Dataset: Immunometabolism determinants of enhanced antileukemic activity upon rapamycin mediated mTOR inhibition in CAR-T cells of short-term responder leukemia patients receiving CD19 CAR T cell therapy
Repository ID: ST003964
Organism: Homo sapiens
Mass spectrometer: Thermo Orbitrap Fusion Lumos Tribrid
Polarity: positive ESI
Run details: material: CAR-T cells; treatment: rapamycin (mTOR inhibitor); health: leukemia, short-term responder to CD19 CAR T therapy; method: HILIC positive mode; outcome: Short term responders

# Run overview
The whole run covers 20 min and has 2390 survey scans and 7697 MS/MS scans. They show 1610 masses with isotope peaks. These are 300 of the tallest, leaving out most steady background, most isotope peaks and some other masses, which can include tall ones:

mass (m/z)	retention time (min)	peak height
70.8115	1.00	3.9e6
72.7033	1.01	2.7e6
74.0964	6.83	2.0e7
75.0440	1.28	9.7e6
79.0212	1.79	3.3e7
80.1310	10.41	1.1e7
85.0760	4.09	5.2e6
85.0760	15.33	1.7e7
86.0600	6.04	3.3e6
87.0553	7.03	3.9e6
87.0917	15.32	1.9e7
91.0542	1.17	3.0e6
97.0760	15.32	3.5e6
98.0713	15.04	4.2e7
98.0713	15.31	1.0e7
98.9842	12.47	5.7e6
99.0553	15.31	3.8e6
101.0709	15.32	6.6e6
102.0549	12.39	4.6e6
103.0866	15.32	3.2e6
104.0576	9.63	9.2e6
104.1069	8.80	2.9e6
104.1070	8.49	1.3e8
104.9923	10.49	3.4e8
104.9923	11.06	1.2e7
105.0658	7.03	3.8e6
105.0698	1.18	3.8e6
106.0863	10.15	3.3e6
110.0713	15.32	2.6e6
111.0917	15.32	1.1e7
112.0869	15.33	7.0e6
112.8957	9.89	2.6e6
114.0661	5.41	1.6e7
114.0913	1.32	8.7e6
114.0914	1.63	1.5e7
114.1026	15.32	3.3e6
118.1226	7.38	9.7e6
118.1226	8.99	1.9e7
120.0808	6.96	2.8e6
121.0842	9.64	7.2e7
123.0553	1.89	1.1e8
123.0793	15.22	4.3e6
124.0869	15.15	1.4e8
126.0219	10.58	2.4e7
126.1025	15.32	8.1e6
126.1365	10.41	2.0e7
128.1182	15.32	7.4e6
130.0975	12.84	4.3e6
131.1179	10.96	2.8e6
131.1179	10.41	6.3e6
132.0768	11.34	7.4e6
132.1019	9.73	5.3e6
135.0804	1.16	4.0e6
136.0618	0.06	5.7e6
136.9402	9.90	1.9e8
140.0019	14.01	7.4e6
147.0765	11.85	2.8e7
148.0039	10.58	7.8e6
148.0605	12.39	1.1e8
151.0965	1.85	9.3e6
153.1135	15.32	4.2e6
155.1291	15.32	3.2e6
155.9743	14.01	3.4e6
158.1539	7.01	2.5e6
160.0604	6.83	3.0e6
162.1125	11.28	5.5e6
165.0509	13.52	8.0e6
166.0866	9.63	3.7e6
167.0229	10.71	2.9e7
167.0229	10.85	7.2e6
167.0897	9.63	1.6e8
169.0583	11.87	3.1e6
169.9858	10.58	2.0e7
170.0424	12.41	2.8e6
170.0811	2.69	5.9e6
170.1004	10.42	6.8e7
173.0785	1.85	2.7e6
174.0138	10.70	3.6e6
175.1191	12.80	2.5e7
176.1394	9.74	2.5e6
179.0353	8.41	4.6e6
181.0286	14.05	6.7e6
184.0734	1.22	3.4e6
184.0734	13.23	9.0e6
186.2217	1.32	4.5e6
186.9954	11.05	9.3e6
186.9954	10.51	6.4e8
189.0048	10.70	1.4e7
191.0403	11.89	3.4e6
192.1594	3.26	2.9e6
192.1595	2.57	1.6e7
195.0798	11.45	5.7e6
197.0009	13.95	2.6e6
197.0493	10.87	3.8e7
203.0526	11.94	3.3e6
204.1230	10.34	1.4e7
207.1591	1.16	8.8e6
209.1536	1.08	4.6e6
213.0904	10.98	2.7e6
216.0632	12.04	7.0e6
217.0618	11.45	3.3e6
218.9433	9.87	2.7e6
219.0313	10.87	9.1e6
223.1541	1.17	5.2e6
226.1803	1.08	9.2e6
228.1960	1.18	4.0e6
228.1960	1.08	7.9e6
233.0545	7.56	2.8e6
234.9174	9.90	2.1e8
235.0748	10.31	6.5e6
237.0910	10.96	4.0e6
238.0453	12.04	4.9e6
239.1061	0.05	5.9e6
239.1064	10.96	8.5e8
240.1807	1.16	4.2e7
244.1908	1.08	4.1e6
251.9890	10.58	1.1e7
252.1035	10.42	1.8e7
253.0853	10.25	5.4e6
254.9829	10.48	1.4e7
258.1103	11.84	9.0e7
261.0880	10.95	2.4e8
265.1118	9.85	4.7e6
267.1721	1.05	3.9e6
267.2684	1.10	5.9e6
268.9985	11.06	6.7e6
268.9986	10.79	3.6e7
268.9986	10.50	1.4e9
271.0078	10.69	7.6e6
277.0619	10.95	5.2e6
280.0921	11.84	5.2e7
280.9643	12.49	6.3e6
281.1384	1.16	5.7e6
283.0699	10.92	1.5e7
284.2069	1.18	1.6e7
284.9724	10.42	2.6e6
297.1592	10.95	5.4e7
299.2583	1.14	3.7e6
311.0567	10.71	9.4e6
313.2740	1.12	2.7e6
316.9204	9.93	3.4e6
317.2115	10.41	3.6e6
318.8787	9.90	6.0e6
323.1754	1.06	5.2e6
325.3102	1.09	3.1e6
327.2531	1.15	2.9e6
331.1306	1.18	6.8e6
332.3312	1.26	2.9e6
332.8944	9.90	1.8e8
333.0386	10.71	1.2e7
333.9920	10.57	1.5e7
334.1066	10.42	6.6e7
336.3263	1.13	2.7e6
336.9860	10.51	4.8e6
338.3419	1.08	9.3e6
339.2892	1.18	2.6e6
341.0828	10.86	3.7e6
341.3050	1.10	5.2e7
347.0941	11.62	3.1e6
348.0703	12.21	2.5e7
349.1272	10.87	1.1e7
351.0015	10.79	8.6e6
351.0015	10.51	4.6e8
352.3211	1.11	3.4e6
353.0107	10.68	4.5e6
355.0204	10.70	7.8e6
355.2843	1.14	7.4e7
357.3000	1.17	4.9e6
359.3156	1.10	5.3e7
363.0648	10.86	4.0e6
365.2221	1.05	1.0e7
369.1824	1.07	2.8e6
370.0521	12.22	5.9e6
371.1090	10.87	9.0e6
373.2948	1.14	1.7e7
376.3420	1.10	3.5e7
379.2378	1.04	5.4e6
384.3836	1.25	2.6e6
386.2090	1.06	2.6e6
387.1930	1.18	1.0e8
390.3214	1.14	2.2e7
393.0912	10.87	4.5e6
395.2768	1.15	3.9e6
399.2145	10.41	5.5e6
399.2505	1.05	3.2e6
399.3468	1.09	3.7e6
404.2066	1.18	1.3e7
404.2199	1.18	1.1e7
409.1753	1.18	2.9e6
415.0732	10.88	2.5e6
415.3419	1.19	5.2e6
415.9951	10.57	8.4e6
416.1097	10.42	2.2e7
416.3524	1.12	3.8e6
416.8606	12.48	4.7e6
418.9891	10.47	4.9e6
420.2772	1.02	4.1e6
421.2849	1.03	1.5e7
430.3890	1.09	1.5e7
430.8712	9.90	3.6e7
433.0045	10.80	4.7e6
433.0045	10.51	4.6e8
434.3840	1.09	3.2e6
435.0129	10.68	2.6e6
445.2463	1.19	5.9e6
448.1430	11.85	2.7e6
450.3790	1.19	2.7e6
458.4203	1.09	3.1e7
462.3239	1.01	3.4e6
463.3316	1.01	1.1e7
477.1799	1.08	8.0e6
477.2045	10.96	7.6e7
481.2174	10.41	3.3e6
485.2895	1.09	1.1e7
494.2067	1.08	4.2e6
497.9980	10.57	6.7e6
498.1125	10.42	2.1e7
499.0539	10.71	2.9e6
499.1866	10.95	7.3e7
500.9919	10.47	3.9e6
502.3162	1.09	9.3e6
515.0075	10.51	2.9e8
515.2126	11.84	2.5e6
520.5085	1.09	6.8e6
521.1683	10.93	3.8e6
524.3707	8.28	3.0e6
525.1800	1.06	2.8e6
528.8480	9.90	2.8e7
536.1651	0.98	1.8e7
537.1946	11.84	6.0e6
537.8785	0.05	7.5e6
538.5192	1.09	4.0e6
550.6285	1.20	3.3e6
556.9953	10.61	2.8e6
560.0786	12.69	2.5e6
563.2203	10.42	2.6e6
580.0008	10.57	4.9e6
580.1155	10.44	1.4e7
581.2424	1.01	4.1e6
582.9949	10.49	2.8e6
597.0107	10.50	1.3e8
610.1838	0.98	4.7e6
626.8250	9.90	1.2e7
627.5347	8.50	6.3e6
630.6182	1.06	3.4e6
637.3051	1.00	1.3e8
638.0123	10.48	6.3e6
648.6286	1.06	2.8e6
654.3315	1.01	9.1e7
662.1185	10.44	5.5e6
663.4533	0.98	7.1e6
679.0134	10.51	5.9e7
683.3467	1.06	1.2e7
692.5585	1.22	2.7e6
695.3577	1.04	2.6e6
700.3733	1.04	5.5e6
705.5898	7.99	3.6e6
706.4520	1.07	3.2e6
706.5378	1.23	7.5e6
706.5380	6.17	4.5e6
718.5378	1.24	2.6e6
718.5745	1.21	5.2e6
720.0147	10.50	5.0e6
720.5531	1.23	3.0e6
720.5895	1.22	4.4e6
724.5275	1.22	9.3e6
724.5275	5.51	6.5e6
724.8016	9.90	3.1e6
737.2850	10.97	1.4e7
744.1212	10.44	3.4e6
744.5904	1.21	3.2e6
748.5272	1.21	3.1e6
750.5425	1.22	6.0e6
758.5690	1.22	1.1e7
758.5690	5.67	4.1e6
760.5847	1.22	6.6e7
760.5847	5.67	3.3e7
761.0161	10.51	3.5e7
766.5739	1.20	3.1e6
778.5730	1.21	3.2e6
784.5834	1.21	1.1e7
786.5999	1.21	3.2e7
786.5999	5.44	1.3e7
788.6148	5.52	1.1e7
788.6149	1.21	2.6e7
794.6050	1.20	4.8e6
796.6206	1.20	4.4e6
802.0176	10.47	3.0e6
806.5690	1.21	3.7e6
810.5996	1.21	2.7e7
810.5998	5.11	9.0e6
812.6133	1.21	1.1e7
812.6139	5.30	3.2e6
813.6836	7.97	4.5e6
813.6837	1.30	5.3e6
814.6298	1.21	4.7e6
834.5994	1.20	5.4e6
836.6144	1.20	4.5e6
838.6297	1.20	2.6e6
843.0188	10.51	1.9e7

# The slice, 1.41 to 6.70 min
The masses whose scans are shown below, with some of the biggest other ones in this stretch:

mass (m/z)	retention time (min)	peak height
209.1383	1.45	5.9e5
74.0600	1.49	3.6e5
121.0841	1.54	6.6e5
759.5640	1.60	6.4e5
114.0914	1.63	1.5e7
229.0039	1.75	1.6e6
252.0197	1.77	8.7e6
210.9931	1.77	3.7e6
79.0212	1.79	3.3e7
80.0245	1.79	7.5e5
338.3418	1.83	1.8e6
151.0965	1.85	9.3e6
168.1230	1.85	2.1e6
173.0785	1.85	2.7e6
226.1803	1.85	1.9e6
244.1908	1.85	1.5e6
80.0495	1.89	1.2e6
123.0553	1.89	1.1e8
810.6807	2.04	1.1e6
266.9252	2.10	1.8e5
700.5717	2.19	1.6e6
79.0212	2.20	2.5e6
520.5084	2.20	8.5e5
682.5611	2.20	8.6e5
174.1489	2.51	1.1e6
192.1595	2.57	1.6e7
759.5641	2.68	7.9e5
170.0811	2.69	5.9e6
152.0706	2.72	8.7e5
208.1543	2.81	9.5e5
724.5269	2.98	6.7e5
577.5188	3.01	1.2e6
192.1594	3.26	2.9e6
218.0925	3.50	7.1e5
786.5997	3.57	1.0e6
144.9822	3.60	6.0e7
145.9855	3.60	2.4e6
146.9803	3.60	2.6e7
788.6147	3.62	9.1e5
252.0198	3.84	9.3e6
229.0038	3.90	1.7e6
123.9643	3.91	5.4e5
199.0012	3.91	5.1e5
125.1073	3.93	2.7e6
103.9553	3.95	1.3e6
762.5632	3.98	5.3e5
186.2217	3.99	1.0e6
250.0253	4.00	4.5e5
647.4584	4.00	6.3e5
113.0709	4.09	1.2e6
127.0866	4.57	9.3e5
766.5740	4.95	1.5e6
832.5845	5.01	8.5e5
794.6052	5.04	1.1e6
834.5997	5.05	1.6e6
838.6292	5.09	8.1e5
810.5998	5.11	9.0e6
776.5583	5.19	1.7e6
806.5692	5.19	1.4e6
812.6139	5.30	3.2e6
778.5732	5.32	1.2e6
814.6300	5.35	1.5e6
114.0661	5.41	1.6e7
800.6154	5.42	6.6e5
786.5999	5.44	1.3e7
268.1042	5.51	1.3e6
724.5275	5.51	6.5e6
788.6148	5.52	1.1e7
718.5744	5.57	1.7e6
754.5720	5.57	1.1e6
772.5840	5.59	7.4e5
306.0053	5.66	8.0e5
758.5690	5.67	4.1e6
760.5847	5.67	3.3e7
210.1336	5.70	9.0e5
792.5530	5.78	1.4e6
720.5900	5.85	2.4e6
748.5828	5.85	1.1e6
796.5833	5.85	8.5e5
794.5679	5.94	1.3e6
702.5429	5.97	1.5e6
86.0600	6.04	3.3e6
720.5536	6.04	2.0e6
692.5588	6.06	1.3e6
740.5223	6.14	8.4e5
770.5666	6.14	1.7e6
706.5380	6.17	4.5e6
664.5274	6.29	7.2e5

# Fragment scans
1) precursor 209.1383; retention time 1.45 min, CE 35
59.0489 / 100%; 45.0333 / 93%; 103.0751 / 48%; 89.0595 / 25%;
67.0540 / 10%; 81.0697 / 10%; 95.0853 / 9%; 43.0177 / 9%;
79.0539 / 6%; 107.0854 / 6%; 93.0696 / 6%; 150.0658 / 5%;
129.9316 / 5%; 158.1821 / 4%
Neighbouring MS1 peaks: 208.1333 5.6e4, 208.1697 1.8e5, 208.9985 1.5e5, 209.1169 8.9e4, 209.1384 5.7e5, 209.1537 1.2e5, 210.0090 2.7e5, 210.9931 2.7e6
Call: Fragment formulas: 59.0489 C3H7O+, 45.0333 C2H5O+. Tentatively COCCOCCOCCOCCO (C9H20O5, [M+H]+). Likely class: Organooxygen compounds.
Ranked candidates for C9H20O5 [M+H]+:
  COCCOCCOCCOCCO, p=0.58
  not listed, p=0.42

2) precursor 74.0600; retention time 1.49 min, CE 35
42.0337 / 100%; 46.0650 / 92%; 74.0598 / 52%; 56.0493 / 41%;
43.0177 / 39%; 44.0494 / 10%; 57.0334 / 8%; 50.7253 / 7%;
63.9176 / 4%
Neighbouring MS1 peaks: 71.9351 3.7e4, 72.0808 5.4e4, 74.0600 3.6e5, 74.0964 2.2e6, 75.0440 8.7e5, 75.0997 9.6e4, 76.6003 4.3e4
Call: Mass differences fit H2O to 56.0493, CO to 46.0650, CH5N to 43.0177, CH4O to 42.0337. Fragment formulas: 57.0334 C3H5O+, 56.0493 C3H6N+, 46.0650 C2H8N+, 44.0494 C2H6N+, 43.0177 C2H3O+, 42.0337 C2H4N+. Likely formula C3H7NO ([M+H]+, ion C3H8NO+). The spectrum may be mixed.

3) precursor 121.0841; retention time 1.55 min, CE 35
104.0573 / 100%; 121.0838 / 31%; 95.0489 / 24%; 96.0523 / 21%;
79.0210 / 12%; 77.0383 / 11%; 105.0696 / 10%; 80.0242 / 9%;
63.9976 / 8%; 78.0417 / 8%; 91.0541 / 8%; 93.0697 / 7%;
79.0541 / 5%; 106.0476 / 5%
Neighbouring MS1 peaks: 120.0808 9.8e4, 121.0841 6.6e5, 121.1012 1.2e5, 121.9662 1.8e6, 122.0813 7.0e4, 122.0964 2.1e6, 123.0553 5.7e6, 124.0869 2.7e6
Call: Mass differences fit NH3 to 104.0573.

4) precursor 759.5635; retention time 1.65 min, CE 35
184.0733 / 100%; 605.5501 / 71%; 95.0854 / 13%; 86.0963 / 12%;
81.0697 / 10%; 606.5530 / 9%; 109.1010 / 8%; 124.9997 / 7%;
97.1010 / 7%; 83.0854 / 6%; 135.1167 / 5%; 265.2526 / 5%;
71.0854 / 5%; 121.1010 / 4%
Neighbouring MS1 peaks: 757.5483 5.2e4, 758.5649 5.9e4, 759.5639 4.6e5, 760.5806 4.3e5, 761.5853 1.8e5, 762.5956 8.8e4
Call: Low-mass fragments fit 109.1010 C8H13+, 97.1010 C7H13+, 95.0854 C7H11+, 86.0963 C5H12N+, 81.0697 C6H9+. Candidate ion formulas, none certain: C41H80N2O8P+, score 0.27.

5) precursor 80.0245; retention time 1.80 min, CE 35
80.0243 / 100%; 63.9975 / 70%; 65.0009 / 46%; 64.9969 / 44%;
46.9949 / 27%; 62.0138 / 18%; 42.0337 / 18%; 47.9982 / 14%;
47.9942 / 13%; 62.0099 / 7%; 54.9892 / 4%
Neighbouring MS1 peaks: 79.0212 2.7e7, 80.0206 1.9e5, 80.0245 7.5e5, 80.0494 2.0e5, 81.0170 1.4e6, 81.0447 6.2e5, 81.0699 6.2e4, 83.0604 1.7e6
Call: Mass differences fit H2O to 62.0138, CH4O to 47.9982. Best ion formula, uncertain: C2H7OS+. What was isolated is the M+1 isotope of that ion.

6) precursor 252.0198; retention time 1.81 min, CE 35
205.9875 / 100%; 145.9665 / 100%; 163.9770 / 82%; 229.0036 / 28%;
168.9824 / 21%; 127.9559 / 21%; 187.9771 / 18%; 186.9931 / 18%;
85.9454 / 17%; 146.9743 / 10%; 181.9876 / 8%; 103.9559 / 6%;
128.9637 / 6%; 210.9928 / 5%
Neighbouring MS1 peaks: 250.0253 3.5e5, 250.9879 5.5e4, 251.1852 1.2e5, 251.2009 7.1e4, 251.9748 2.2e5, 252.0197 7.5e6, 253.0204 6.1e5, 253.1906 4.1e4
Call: Likely inorganic or metal-containing ion.

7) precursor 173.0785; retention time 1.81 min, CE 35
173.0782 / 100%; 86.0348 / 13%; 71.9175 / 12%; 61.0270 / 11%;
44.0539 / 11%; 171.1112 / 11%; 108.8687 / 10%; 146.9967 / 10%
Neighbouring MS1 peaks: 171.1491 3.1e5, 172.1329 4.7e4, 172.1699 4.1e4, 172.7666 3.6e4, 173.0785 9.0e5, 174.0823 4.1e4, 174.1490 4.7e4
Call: Ion formula C6H14NaO4+; adduct and structure open. This ion alone may not settle the call.

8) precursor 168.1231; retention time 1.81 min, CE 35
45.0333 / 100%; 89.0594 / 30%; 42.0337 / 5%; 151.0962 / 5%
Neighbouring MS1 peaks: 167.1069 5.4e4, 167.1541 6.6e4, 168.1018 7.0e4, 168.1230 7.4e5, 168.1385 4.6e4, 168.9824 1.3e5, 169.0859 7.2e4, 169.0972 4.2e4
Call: Comes out with scan 7, and the two masses fit one molecule, C6H14O4, as [M+Na]+ there and [M+NH4]+ here. Peaks explained: 151.0962 C6H15O4+, 89.0594 C4H9O2+, 45.0333 C2H5O+. Likely Triethylene glycol, OCCOCCOCCO (C6H14O4, [M+NH4]+). Likely class: Organooxygen compounds.
Ranked candidates for C6H14O4 [M+NH4]+:
  Triethylene glycol, OCCOCCOCCO, p=0.79
  not listed, p=0.21

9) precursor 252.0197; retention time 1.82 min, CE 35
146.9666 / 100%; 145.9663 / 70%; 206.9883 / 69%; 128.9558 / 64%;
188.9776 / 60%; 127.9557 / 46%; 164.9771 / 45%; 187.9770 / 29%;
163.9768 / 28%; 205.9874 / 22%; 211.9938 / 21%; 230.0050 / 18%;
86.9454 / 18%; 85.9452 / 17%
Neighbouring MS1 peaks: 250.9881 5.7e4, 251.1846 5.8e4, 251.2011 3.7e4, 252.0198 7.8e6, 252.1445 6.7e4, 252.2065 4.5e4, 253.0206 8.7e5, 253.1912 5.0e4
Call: Likely inorganic or metal-containing ion.

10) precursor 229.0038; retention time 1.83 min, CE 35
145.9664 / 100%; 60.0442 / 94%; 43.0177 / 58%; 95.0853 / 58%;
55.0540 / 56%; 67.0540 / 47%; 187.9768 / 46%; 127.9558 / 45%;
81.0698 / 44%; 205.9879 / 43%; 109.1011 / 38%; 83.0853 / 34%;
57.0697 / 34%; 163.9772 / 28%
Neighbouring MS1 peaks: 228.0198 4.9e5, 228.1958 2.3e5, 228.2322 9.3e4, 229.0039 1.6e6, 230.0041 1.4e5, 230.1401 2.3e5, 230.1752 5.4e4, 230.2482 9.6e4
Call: Not annotated.

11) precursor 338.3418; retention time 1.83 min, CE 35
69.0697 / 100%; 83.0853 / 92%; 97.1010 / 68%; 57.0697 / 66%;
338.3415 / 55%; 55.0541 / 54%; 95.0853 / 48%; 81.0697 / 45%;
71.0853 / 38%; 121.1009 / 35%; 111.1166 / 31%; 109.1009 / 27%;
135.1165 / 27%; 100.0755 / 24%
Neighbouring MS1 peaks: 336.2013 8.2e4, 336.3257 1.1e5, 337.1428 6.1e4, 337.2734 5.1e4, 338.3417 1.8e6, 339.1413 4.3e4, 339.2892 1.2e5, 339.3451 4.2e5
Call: Peaks explained: 97.1010 C7H13+, 95.0853 C7H11+, 83.0853 C6H11+, 69.0697 C5H9+, 57.0697 C4H9+, 55.0541 C4H7+. Likely formula C22H43NO ([M+H]+, ion C22H44NO+). Likely class: Fatty Acyls.

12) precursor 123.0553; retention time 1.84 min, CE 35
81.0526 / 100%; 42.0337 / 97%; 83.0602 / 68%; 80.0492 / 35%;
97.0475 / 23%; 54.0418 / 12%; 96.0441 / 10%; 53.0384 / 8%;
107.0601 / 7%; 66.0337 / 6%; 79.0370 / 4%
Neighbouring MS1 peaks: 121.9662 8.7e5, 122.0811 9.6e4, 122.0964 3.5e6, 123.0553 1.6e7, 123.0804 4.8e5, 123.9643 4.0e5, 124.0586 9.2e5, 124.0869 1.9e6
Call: Mass differences fit HCN to 96.0441, HNCO to 80.0492. Assigned ions: 96.0441 C5H6NO+, 80.0492 C5H6N+, 66.0337 C4H4N+, 53.0384 C4H5+, 42.0337 C2H4N+. Ion formula C6H7N2O+; adduct and structure open.

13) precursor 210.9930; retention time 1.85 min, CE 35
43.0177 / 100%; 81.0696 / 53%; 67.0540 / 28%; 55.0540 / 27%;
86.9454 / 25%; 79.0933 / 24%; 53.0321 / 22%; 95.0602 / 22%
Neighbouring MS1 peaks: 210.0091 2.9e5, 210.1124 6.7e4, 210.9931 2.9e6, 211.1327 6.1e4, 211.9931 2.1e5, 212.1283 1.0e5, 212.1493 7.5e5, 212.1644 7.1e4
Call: Not annotated.

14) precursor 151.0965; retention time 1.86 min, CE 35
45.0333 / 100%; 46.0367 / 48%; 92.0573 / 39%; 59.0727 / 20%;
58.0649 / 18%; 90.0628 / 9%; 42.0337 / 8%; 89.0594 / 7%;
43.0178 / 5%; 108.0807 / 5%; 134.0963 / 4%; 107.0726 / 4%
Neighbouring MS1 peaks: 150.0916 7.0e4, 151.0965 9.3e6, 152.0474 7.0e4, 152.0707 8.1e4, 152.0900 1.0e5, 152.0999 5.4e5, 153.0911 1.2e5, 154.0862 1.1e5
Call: Elutes with scan 8, and the two masses fit one molecule, C6H14O4, as [M+NH4]+ there and [M+H]+ here. Fragments: 89.0594 C4H9O2+, 45.0333 C2H5O+, 43.0178 C2H3O+. Tentatively Triethylene glycol, OCCOCCOCCO (C6H14O4, [M+H]+). Some main peaks are unassigned, so the spectrum may be mixed.

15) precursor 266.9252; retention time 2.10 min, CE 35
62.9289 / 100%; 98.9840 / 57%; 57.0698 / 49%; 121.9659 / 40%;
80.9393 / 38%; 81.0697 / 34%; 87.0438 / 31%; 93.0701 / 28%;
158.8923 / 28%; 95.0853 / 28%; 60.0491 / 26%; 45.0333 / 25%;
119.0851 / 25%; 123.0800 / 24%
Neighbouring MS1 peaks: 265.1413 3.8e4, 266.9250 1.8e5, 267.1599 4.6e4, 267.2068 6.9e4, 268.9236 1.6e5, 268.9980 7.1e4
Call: Low-mass fragments fit 57.0698 C4H9+, 45.0333 C2H5O+.

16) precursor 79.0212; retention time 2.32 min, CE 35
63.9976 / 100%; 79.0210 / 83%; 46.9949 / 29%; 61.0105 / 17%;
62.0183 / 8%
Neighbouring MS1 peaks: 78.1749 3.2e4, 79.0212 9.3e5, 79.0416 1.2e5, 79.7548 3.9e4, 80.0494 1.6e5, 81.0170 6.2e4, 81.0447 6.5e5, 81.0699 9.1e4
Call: Mass differences fit H2O to 61.0105, CH4O to 46.9949. Peaks explained: 61.0105 C2H5S+, 46.9949 CH3S+. Likely Dimethyl sulfoxide, C[S+](C)[O-] (C2H6OS, [M+H]+).
Ranked candidates for C2H6OS [M+H]+:
  Dimethyl sulfoxide, C[S+](C)[O-], p=0.78
  not listed, p=0.22

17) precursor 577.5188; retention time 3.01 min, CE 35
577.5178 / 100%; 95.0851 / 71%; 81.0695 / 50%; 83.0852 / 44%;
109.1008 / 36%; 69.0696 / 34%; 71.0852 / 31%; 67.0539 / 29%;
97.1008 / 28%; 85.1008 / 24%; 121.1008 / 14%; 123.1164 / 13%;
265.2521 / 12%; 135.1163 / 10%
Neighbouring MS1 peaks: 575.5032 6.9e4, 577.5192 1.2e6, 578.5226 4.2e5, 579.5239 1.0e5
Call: Best ion formula, uncertain: C37H69O4+.

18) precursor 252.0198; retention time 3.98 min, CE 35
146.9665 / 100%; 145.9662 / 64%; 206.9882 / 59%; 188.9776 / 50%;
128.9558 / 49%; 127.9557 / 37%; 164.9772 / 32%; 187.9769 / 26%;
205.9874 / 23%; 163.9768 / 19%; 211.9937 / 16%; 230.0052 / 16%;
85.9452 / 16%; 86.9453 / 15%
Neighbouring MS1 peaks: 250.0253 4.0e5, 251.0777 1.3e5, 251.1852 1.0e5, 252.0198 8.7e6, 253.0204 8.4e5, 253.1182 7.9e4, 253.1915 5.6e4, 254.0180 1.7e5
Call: Likely inorganic or metal-containing ion.

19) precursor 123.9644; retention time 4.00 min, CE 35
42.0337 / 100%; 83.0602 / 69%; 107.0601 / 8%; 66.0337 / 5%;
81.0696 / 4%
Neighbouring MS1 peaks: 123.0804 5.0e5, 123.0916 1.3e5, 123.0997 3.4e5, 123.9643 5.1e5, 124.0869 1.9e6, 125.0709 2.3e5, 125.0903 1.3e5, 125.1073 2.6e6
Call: No confident match or formula. The spectrum may be mixed.

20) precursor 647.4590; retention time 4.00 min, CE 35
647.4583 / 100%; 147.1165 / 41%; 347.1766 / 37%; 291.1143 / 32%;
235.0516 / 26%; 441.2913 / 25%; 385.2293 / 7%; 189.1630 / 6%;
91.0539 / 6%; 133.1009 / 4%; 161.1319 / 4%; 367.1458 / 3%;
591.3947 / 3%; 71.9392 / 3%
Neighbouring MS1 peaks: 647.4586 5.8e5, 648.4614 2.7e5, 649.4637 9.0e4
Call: Assigned product ions: 347.1766 C20H28O3P+, 291.1143 C16H20O3P+, 235.0516 C12H12O3P+, 147.1165 C11H15+. [M+H]+ of C42H63O3P; a weak lead is Irgafos 168, CC(C)(C)c1ccc(OP(Oc2ccc(C(C)(C)C)cc2C(C)(C)C)Oc2ccc(C(C)(C)C)cc2C(C)(C)C)c(C(C)(C)C)c1 or something close to it.
Ranked candidates for C42H63O3P [M+H]+:
  Irgafos 168, CC(C)(C)c1ccc(OP(Oc2ccc(C(C)(C)C)cc2C(C)(C)C)Oc2ccc(C(C)(C)C)cc2C(C)(C)C)c(C(C)(C)C)c1, p=0.43
  tris(3,5-ditert-butylphenyl) phosphite, CC(C)(C)c1cc(OP(Oc2cc(C(C)(C)C)cc(C(C)(C)C)c2)Oc2cc(C(C)(C)C)cc(C(C)(C)C)c2)cc(C(C)(C)C)c1, p=0.04
  not listed, p=0.53

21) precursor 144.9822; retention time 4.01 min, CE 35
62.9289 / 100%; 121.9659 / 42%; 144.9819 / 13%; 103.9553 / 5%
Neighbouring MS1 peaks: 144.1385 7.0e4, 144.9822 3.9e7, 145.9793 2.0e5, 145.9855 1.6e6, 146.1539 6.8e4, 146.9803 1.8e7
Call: Likely inorganic or metal-containing ion.

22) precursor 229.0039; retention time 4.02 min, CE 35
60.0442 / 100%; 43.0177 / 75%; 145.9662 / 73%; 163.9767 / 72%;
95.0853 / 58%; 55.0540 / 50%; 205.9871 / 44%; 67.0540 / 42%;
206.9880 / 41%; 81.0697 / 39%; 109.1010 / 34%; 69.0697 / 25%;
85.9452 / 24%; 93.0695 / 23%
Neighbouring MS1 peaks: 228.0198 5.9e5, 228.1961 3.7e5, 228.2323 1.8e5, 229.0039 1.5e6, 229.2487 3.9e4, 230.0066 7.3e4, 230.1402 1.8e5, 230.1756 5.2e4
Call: Unknown.

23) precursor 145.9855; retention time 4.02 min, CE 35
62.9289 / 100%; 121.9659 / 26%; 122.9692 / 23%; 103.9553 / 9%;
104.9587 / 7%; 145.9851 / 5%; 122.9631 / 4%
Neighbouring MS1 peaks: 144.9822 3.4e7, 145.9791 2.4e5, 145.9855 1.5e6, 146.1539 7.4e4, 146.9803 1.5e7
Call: Likely inorganic or metal-containing ion.

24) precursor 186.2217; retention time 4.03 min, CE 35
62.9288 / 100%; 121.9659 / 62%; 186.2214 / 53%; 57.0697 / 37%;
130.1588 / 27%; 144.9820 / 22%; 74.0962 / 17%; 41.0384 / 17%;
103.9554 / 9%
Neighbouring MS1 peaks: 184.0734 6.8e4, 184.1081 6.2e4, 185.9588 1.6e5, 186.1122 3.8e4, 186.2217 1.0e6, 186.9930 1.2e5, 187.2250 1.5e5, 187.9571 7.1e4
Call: Mass differences fit C4H8 to 130.1588. Ion formula C12H28N+; adduct and structure open. Some main peaks are unassigned, so the spectrum may be mixed.

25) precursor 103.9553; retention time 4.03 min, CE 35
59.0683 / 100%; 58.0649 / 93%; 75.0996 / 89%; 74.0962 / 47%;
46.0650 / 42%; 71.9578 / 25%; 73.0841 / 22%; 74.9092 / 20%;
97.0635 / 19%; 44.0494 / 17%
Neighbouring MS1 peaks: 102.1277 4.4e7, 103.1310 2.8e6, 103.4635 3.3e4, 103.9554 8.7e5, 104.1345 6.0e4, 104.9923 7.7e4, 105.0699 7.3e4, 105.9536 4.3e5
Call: No confident match or formula.

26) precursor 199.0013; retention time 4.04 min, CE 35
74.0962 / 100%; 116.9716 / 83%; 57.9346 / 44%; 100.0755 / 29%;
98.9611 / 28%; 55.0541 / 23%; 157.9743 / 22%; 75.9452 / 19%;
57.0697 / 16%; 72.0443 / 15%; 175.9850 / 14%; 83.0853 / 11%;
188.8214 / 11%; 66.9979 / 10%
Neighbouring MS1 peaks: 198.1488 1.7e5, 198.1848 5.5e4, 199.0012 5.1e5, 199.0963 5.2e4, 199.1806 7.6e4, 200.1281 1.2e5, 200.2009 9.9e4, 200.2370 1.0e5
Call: Reads as nickel adduct ion (NiC6H9N2O2+).

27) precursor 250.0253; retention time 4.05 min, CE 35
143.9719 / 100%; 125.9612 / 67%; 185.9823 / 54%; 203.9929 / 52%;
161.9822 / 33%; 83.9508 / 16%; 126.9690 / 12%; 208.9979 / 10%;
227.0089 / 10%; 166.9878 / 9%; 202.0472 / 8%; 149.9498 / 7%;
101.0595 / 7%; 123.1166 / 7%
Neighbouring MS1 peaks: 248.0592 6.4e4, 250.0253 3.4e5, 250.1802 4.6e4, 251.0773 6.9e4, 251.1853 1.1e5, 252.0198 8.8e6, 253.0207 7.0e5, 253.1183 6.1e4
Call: Likely inorganic or metal-containing ion.

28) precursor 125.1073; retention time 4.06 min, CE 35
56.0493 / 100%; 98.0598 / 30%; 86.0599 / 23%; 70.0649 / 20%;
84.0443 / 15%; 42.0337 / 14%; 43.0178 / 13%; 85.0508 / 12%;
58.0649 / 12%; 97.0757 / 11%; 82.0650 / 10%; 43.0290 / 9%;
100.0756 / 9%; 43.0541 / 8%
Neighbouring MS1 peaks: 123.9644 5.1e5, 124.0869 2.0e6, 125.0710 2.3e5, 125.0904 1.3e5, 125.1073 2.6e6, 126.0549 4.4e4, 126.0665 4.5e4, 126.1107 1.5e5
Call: Mass differences fit C2H4 to 97.0757. Fragments: 97.0757 C5H9N2+, 82.0650 C5H8N+, 70.0649 C4H8N+, 58.0649 C3H8N+, 56.0493 C3H6N+, 42.0337 C2H4N+. Best ion formula, uncertain: C7H13N2+.

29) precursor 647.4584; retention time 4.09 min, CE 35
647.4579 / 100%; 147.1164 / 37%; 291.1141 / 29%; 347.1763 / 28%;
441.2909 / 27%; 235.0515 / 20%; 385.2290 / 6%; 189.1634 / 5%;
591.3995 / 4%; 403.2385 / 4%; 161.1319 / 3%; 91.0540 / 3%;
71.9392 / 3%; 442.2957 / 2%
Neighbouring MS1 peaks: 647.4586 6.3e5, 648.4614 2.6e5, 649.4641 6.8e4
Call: Fragments: 347.1763 C20H28O3P+, 291.1141 C16H20O3P+, 235.0515 C12H12O3P+, 147.1164 C11H15+. [M+H]+ of C42H63O3P; a weak lead is Irgafos 168, CC(C)(C)c1ccc(OP(Oc2ccc(C(C)(C)C)cc2C(C)(C)C)Oc2ccc(C(C)(C)C)cc2C(C)(C)C)c(C(C)(C)C)c1 or something close to it. Likely class: Benzene and substituted derivatives.
Ranked candidates for C42H63O3P [M+H]+:
  Irgafos 168, CC(C)(C)c1ccc(OP(Oc2ccc(C(C)(C)C)cc2C(C)(C)C)Oc2ccc(C(C)(C)C)cc2C(C)(C)C)c(C(C)(C)C)c1, p=0.43
  tris(3,5-ditert-butylphenyl) phosphite, CC(C)(C)c1cc(OP(Oc2cc(C(C)(C)C)cc(C(C)(C)C)c2)Oc2cc(C(C)(C)C)cc(C(C)(C)C)c2)cc(C(C)(C)C)c1, p=0.04
  not listed, p=0.53

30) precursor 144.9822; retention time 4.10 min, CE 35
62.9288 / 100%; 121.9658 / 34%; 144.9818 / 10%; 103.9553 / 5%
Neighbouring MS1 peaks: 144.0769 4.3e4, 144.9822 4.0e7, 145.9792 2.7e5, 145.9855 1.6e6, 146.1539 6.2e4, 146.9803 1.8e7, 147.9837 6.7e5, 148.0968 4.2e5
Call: Likely inorganic or metal-containing ion.

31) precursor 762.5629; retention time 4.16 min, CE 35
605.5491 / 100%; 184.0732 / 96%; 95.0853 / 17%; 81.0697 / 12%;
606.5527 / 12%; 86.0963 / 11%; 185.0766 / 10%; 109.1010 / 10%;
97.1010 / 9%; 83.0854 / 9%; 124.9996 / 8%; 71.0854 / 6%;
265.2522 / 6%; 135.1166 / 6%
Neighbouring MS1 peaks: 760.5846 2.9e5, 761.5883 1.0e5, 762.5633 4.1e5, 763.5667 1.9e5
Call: Assigned product ions: 605.5491 C39H73O4+, 184.0732 C5H15NO4P+, 109.1010 C8H13+, 95.0853 C7H11+, 86.0963 C5H12N+, 81.0697 C6H9+. Tentatively the lipid PS O-35:1 (C41H80NO9P, [M+H]+).

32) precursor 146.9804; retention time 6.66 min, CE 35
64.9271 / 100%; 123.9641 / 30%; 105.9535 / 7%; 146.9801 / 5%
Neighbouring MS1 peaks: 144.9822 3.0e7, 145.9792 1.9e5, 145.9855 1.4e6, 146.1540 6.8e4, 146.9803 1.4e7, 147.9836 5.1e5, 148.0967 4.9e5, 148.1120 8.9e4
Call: Likely inorganic or metal-containing ion.

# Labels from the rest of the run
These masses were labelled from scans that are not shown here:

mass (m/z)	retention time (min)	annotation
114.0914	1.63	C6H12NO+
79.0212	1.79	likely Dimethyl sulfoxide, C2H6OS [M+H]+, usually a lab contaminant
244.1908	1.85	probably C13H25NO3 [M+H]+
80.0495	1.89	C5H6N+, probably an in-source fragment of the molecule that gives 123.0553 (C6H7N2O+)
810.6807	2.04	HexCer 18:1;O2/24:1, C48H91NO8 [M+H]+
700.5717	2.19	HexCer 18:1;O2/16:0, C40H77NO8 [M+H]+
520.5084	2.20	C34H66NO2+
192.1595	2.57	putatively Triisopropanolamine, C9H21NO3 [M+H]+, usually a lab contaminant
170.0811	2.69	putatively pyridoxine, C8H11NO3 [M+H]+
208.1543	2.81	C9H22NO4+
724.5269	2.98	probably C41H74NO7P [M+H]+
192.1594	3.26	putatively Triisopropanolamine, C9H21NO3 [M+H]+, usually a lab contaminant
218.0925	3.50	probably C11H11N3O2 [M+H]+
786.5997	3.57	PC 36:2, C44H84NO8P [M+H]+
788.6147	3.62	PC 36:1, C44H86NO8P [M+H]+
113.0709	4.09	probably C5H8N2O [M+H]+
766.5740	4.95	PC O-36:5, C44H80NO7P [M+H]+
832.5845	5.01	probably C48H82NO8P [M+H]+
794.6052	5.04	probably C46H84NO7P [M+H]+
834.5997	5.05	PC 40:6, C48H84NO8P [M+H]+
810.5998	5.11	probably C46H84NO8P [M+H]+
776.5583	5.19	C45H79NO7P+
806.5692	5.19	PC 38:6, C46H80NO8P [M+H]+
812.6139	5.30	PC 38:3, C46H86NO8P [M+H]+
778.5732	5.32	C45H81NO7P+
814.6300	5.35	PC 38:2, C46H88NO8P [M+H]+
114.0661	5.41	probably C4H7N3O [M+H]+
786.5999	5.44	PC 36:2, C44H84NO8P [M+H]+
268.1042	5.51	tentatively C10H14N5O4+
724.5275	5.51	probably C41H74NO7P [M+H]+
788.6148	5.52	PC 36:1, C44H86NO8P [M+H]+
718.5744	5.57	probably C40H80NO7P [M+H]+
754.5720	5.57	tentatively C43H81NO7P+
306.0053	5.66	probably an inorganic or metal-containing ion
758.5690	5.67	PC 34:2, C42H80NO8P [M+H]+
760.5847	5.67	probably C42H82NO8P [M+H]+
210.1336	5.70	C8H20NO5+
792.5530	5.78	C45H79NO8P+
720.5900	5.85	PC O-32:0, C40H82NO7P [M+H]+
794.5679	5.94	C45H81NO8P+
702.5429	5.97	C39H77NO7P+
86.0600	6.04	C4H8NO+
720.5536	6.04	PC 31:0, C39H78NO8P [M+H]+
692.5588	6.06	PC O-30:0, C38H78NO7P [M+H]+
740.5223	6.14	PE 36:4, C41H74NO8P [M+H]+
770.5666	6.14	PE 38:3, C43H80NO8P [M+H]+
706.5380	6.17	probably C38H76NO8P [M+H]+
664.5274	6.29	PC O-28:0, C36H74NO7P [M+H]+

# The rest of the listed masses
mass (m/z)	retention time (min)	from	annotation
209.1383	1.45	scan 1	tentatively COCCOCCOCCOCCO, C9H20O5 [M+H]+, usually a lab contaminant
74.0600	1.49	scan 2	probably C3H7NO [M+H]+ (the spectrum may be mixed)
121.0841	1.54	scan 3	not assigned
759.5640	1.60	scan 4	not assigned
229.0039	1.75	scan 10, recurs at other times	not assigned (perhaps background, or a peak's tail)
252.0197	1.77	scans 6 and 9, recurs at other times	probably an inorganic or metal-containing ion (perhaps background, or a peak's tail)
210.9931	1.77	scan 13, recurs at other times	not assigned (perhaps background, or a peak's tail)
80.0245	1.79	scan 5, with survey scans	probably an isotope peak of 79.0212
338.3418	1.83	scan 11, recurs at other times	probably C22H43NO [M+H]+ (perhaps background, or a peak's tail)
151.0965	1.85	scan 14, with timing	probably [M+H]+ of the molecule that gives 168.1230 (likely Triethylene glycol), usually a lab contaminant
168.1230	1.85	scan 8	likely Triethylene glycol, C6H14O4 [M+NH4]+, usually a lab contaminant
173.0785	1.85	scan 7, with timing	probably [M+Na]+ of the molecule that gives 168.1230 (likely Triethylene glycol), usually a lab contaminant
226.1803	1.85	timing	probably [M+H-H2O]+ of the molecule that gives 244.1908 (C13H25NO3)
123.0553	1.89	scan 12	C6H7N2O+
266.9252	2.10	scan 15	not assigned
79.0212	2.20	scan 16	likely Dimethyl sulfoxide, C2H6OS [M+H]+, usually a lab contaminant
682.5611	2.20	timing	probably [M+H-H2O]+ of the molecule that gives 700.5717 (HexCer 18:1;O2/16:0)
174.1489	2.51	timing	probably [M+H-H2O]+ of the molecule that gives 192.1595 (putatively Triisopropanolamine), usually a lab contaminant
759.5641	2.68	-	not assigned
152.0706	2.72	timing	probably [M+H-H2O]+ of the molecule that gives 170.0811 (putatively pyridoxine)
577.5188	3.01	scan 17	tentatively C37H69O4+
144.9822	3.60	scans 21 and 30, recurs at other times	probably an inorganic or metal-containing ion (perhaps background, or a peak's tail)
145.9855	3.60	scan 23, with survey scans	probably an isotope peak of 144.9822
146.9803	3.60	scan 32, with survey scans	probably an isotope peak of 144.9822
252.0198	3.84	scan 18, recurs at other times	probably an inorganic or metal-containing ion (perhaps background, or a peak's tail)
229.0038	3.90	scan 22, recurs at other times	not assigned (perhaps background, or a peak's tail)
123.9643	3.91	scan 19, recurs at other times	not assigned (perhaps background, or a peak's tail)
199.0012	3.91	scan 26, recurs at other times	probably a nickel adduct ion (perhaps background, or a peak's tail)
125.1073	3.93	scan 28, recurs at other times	tentatively C7H13N2+ (perhaps background, or a peak's tail)
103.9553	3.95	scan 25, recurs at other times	not assigned (perhaps background, or a peak's tail)
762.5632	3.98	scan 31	tentatively PS O-35:1, C41H80NO9P [M+H]+
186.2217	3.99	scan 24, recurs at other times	probably C12H28N+ (the spectrum may be mixed) (perhaps background, or a peak's tail)
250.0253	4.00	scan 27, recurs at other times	probably an inorganic or metal-containing ion (perhaps background, or a peak's tail)
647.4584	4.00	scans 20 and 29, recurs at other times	tentatively Irgafos 168 or an isomer, C42H63O3P [M+H]+, usually a lab contaminant (perhaps background, or a peak's tail)
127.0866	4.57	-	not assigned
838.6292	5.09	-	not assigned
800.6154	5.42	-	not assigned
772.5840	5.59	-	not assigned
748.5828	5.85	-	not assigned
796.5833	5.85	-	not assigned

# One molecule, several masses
- At 1.85 min, 3 masses probably come from one molecule, likely Triethylene glycol (C6H14O4), usually a lab contaminant: 168.1230 [M+NH4]+, 151.0965 [M+H]+ and 173.0785 [M+Na]+.
- At 1.85 min, 2 masses probably come from one molecule, C13H25NO3: 244.1908 [M+H]+ and 226.1803 [M+H-H2O]+.
- At 2.19 min, 2 masses probably come from one molecule, HexCer 18:1;O2/16:0 (C40H77NO8): 700.5717 [M+H]+ and 682.5611 [M+H-H2O]+.
- At 2.57 min, 2 masses probably come from one molecule, putatively Triisopropanolamine (C9H21NO3), usually a lab contaminant: 192.1595 [M+H]+ and 174.1489 [M+H-H2O]+.
- At 2.69 min, 2 masses probably come from one molecule, putatively pyridoxine (C8H11NO3): 170.0811 [M+H]+ and 152.0706 [M+H-H2O]+.